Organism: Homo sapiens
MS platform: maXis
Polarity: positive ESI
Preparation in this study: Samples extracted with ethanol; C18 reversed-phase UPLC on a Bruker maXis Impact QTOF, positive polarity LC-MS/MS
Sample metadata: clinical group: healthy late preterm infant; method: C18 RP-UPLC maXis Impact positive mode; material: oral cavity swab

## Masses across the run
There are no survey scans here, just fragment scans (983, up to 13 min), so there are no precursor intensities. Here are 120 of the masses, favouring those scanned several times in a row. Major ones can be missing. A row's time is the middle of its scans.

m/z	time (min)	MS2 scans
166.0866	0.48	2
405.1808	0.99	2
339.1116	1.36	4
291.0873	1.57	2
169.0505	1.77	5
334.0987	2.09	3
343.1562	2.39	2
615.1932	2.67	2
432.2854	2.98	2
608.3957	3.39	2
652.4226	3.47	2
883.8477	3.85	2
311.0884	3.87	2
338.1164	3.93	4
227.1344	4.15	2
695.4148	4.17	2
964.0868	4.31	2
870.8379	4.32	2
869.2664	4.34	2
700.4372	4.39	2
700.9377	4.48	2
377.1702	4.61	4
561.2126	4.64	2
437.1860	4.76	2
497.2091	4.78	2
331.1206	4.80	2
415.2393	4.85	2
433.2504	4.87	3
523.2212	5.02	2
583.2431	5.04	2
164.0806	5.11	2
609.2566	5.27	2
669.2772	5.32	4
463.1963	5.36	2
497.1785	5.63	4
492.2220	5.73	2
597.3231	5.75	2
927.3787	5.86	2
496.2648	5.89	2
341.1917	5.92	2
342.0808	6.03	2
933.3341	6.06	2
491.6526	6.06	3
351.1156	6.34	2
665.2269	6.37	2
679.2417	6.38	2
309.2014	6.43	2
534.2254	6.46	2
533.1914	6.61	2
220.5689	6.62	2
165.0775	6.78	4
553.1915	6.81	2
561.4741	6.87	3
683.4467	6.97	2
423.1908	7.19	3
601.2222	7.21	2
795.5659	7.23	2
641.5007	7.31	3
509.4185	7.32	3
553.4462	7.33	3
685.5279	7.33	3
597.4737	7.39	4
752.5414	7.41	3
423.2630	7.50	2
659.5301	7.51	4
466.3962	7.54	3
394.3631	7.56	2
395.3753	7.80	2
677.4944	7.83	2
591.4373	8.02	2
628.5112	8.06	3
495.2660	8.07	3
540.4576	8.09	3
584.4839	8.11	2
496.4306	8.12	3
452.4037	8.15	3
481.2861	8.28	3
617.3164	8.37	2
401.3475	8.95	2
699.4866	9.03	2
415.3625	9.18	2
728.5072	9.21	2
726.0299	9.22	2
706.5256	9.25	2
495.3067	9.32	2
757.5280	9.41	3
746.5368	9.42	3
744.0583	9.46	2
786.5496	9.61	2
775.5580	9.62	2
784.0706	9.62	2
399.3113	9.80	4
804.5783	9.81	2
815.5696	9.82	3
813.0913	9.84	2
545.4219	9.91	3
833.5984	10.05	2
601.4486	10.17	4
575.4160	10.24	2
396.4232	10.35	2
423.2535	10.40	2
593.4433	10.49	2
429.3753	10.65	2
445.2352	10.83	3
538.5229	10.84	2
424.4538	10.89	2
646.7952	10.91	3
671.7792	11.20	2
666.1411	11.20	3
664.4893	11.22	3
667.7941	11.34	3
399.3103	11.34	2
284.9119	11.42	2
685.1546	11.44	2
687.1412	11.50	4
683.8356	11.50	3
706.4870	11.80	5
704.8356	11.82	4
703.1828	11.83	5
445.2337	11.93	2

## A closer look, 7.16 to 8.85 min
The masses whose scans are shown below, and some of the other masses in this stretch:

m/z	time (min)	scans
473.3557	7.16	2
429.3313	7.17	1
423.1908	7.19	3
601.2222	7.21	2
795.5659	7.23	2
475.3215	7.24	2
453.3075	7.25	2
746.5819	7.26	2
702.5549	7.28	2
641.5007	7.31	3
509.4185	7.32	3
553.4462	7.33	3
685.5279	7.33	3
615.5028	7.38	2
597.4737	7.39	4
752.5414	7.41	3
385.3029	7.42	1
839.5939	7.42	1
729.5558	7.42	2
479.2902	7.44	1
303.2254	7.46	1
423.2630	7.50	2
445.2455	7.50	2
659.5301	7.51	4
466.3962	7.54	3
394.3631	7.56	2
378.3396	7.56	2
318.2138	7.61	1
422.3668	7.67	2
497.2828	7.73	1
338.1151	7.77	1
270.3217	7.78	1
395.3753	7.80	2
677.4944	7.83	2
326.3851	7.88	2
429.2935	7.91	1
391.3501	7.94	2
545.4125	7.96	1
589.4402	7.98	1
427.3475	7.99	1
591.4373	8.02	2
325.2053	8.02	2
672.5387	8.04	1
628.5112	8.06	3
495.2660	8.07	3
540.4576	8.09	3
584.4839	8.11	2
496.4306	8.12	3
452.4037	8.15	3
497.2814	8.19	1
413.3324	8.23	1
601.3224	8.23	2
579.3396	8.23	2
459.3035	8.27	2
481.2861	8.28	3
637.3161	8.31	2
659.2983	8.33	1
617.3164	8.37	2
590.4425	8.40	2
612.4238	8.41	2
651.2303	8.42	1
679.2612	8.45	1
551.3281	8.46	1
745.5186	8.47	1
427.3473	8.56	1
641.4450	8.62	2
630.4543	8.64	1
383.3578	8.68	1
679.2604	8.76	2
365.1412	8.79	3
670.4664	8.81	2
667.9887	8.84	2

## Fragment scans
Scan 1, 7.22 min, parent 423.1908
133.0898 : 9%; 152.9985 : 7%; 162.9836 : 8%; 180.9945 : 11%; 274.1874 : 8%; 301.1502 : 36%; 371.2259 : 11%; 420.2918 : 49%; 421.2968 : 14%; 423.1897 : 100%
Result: No confident match or formula.

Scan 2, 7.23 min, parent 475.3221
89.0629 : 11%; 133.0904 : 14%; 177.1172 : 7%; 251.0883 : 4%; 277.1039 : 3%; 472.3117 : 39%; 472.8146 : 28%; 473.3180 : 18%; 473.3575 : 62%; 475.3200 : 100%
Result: Ion formula probably C27H43N2O5+. This spectrum alone may not be enough to confirm it. Some main peaks are unassigned, so the spectrum may be mixed.

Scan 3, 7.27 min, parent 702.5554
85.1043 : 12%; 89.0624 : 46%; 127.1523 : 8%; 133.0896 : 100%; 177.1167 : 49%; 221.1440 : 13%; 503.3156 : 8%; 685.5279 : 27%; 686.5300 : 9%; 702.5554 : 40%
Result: Precursor loses NH3 to 685.5279.

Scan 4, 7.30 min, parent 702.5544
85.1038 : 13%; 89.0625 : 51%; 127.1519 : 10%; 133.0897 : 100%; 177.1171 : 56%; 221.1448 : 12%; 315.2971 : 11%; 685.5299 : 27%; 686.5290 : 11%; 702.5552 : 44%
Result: Precursor loses NH3 to 685.5299.

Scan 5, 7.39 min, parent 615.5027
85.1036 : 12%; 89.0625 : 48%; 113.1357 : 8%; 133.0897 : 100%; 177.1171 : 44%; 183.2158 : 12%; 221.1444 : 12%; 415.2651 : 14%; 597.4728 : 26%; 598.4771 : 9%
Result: Ion formula probably C37H68NaO5+. This spectrum alone may not be enough to confirm it. Some main peaks are unassigned, so the spectrum may be mixed.

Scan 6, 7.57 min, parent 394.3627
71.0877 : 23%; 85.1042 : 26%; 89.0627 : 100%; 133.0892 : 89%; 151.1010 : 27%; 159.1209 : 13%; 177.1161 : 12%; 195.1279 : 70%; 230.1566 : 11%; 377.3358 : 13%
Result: Precursor loses NH3 to 377.3358. Small ions: 71.0877 C5H11+.

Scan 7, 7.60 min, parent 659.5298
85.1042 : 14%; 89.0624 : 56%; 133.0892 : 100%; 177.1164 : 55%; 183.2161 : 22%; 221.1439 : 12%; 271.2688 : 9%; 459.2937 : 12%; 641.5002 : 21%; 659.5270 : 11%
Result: Ion formula probably C39H72NaO6+. This spectrum alone may not be enough to confirm it. Some main peaks are unassigned, so the spectrum may be mixed.

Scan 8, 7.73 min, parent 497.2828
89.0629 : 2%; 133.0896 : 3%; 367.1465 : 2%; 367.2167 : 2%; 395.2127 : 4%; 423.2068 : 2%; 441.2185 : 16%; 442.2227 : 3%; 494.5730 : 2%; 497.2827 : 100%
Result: Precursor loses C4H8 to 441.2185.

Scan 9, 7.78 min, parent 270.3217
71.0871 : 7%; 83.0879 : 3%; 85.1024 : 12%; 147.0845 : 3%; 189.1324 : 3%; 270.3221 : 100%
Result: No confident match or formula.

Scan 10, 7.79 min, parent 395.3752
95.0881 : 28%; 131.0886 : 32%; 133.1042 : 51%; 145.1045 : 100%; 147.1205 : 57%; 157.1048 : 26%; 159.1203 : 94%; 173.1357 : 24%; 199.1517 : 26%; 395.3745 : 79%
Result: Unknown.

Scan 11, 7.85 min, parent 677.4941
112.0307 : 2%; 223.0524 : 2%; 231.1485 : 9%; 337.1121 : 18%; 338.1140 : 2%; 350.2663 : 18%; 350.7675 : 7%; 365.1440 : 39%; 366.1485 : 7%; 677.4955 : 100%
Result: Ion formula probably C38H70NaO8+. Another ion of the same compound would help confirm this.

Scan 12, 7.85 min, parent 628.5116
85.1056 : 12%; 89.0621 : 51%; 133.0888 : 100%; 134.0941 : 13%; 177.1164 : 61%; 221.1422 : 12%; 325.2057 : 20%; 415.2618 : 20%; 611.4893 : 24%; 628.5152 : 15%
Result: Precursor loses NH3 to 611.4893.

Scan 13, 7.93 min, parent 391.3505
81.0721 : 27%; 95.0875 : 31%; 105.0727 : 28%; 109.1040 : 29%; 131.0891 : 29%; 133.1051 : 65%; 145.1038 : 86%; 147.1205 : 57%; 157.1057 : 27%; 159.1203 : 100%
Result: Small ions: 95.0875 C7H11+, 81.0721 C6H9+.

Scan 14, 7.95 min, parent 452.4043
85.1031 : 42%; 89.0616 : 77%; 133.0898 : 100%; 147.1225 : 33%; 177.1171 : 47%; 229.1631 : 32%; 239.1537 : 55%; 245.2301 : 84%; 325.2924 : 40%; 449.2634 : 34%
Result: Small ions: 89.0616 C4H9O2+, 85.1031 C6H13+. Possible markers: 89.0616 (polyethylene glycol unit).

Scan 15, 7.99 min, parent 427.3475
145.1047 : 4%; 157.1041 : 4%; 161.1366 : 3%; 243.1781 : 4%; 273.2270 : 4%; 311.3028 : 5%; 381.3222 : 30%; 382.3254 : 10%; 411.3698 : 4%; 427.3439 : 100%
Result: Unknown.

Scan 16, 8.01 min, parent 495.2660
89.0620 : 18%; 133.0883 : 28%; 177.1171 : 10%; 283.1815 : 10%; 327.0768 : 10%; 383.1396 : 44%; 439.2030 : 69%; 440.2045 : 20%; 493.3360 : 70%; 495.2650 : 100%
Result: The ion is C30H40O4P+.

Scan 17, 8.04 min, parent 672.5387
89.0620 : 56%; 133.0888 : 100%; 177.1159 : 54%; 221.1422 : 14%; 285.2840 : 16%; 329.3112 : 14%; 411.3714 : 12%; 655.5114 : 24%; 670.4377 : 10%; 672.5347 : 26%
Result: Ion formula probably C38H74NO8+. A better scan would help confirm this. (p = 0.72).
Peak assignments:
  m/z 655.5114 C38H71O8+

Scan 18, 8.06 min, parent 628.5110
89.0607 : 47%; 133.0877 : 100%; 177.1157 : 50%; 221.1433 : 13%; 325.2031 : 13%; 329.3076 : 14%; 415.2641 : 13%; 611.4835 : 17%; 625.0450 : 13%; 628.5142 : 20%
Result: Precursor loses NH3 to 611.4835. Small ions: 89.0607 C4H9O2+. Possible markers: 89.0607 (polyethylene glycol unit).

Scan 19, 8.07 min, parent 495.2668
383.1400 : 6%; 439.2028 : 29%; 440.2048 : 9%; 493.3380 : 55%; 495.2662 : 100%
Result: The ion is C30H40O4P+. A better scan would help confirm this.

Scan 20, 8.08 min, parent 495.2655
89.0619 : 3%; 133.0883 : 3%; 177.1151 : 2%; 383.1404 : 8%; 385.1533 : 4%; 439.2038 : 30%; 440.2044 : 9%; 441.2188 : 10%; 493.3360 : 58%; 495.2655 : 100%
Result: Ion formula probably C30H40O4P+. A better scan would help confirm this.

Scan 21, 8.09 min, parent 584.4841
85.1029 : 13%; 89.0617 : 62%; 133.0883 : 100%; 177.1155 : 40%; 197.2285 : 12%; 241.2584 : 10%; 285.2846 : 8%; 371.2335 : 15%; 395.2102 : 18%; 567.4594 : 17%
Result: Ion formula probably C34H66NO6+. This spectrum alone may not be enough to confirm it. (p = 0.52).
Peak assignments:
  m/z 85.1029 C6H13+
  m/z 197.2285 C14H29+
  m/z 567.4594 C34H63O6+

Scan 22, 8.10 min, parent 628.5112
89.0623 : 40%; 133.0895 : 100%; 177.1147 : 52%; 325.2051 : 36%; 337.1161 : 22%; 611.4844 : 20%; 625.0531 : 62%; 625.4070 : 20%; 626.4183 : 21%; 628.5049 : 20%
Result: Precursor loses NH3 to 611.4844.

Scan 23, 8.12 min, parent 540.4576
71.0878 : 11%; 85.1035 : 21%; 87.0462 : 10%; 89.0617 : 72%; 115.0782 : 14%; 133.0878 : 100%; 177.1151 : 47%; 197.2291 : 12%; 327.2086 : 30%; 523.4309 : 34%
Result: Precursor loses NH3 to 523.4309. Small ions: 89.0617 C4H9O2+, 87.0462 C4H7O2+, 85.1035 C6H13+, 71.0878 C5H11+. Possible markers: 89.0617 (polyethylene glycol unit).

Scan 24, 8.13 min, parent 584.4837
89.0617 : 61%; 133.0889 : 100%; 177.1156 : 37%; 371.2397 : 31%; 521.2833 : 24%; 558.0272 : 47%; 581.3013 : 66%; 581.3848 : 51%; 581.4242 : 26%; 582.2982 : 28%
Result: Small ions: 89.0617 C4H9O2+. Possible markers: 89.0617 (polyethylene glycol unit).

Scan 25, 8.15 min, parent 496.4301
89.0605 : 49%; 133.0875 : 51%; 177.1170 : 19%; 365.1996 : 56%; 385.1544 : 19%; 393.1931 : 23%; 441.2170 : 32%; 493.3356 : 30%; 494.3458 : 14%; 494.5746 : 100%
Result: Small ions: 89.0605 C4H9O2+. Possible markers: 89.0605 (polyethylene glycol unit).

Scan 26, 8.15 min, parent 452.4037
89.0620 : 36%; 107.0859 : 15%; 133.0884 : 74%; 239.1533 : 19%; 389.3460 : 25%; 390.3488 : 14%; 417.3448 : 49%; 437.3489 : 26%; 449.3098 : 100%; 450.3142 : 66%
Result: Small ions: 89.0620 C4H9O2+. Possible markers: 89.0620 (polyethylene glycol unit).

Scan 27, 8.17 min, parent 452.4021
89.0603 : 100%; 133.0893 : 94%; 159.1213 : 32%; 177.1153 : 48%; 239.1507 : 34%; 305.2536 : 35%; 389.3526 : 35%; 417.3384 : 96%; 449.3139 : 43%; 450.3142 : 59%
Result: Small ions: 89.0603 C4H9O2+. Possible markers: 89.0603 (polyethylene glycol unit).

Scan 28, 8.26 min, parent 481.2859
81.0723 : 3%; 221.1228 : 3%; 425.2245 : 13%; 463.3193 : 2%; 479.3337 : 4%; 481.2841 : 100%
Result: Ion formula probably C32H37N2O2+. A better scan would help confirm this. (p = 0.71).
Chance of each structure for C32H36N2O2 [M+H]+:
  4-[4-(4-butoxyanilino)phenyl]-N-(4-butoxyphenyl)aniline, CCCCOc1ccc(Nc2ccc(-c3ccc(Nc4ccc(OCCCC)cc4)cc3)cc2)cc1, p=0.06
  CCCCn1c2cc3c(=O)c4c(C)cc(C)cc4n(CCCC)c3cc2c(=O)c2c(C)cc(C)cc21, p=0.05
  2,5,9-tributyl-12H-quinolino[2,3-b]acridine-7,14-dione, CCCCc1ccc2[nH]c3cc4c(=O)c5cc(CCCC)ccc5n(CCCC)c4cc3c(=O)c2c1, p=0.03
  something else, p=0.86
Peak assignments:
  m/z 425.2245 C28H29N2O2+
  m/z 481.2841 C32H37N2O2+ precursor

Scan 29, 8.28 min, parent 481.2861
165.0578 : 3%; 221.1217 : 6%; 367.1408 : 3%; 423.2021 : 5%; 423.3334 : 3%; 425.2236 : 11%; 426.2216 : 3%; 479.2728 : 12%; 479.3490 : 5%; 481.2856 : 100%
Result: Ion formula probably C32H37N2O2+. A better scan would help confirm this.

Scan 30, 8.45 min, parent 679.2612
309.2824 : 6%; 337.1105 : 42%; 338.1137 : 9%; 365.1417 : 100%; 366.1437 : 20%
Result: Tentative formulas, best first: C33H43O15+ 0.46; C31H44NaO15+ 0.10.

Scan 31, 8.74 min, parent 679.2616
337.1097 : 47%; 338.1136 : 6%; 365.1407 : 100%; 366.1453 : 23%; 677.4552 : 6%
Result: Tentative formulas, best first: C33H43O15+ 0.40.

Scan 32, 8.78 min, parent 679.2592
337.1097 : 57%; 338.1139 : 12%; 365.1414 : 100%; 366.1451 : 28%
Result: Tentative formulas, best first: C33H43O15+ 0.32; C31H44NaO15+ 0.08.

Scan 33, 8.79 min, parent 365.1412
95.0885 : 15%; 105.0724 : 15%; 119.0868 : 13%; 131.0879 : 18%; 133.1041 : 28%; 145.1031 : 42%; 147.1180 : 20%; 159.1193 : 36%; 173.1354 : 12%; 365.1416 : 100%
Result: Ion formula probably C22H21O5+. (p = 0.64).
Peak assignments:
  m/z 119.0868 C9H11+
  m/z 131.0879 C10H11+
  m/z 145.1031 C11H13+
  m/z 147.1180 C11H15+
  m/z 159.1193 C12H15+
  m/z 365.1416 C22H21O5+ precursor

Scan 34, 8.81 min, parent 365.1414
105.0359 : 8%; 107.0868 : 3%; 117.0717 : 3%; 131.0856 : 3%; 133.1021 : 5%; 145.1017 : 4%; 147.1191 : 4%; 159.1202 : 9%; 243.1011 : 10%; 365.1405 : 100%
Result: Ion formula probably C20H22NaO5+. A better scan would help confirm this. (p = 0.73).
Peak assignments:
  m/z 107.0868 C8H11+
  m/z 117.0717 C9H9+
  m/z 133.1021 C10H13+
  m/z 145.1017 C11H13+
  m/z 147.1191 C11H15+
  m/z 365.1405 C20H22NaO5+ precursor

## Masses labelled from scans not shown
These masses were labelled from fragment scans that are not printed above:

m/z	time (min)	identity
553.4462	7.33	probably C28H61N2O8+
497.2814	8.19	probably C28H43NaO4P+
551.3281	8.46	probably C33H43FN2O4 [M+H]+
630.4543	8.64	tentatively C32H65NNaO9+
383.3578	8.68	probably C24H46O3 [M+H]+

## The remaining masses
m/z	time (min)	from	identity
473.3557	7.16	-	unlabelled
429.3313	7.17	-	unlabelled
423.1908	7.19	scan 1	unlabelled
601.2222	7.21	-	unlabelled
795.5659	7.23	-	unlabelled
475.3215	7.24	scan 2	tentatively C27H43N2O5+ (the spectrum may be mixed)
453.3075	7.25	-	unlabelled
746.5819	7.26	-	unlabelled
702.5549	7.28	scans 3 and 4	unlabelled
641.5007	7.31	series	probably a PEG-type polymer or detergent, one of a series with steps of C2H4O
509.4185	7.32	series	probably a PEG-type polymer or detergent, one of a series with steps of C2H4O
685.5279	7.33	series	probably a PEG-type polymer or detergent, one of a series with steps of C2H4O
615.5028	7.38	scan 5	tentatively C37H68NaO5+ (the spectrum may be mixed)
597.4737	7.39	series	probably a PEG-type polymer or detergent, one of a series with steps of C2H4O
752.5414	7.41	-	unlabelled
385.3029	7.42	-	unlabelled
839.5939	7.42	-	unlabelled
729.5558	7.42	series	probably a PEG-type polymer or detergent, one of a series with steps of C2H4O
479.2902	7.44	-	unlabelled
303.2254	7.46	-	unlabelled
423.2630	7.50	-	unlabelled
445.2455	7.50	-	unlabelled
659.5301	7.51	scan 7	tentatively C39H72NaO6+ (the spectrum may be mixed)
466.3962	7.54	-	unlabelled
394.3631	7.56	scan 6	unlabelled
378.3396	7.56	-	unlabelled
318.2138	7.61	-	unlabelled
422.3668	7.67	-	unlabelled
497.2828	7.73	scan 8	unlabelled
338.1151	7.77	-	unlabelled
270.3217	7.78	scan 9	unlabelled
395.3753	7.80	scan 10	unlabelled
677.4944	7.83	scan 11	tentatively C38H70NaO8+
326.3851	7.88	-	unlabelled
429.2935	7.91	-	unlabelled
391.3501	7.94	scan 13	unlabelled
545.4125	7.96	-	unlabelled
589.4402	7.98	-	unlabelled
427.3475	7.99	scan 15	unlabelled
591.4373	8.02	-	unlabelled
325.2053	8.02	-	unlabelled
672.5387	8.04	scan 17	tentatively C38H74NO8+, in a PEG-type series, so probably a contaminant
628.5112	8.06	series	probably a PEG-type polymer or detergent, one of a series with steps of C2H4O
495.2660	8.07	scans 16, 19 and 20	probably C30H40O4P+
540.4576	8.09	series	probably a PEG-type polymer or detergent, one of a series with steps of C2H4O
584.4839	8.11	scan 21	tentatively C34H66NO6+, in a PEG-type series, so probably a contaminant
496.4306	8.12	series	probably a PEG-type polymer or detergent, one of a series with steps of C2H4O
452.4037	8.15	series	probably a PEG-type polymer or detergent, one of a series with steps of C2H4O
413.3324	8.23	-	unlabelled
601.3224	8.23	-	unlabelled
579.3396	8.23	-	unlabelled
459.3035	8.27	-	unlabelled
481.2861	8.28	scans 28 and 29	tentatively C32H37N2O2+
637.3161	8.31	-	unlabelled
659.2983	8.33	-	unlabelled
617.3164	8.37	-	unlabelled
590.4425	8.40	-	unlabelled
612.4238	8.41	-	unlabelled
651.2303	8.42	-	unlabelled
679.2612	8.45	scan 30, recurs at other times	unlabelled (perhaps background, or a peak's tail)
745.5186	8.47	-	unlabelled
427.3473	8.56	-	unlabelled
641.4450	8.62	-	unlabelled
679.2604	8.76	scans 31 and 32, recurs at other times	unlabelled (perhaps background, or a peak's tail)
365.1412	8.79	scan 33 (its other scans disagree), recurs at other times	tentatively C22H21O5+ (perhaps background, or a peak's tail)
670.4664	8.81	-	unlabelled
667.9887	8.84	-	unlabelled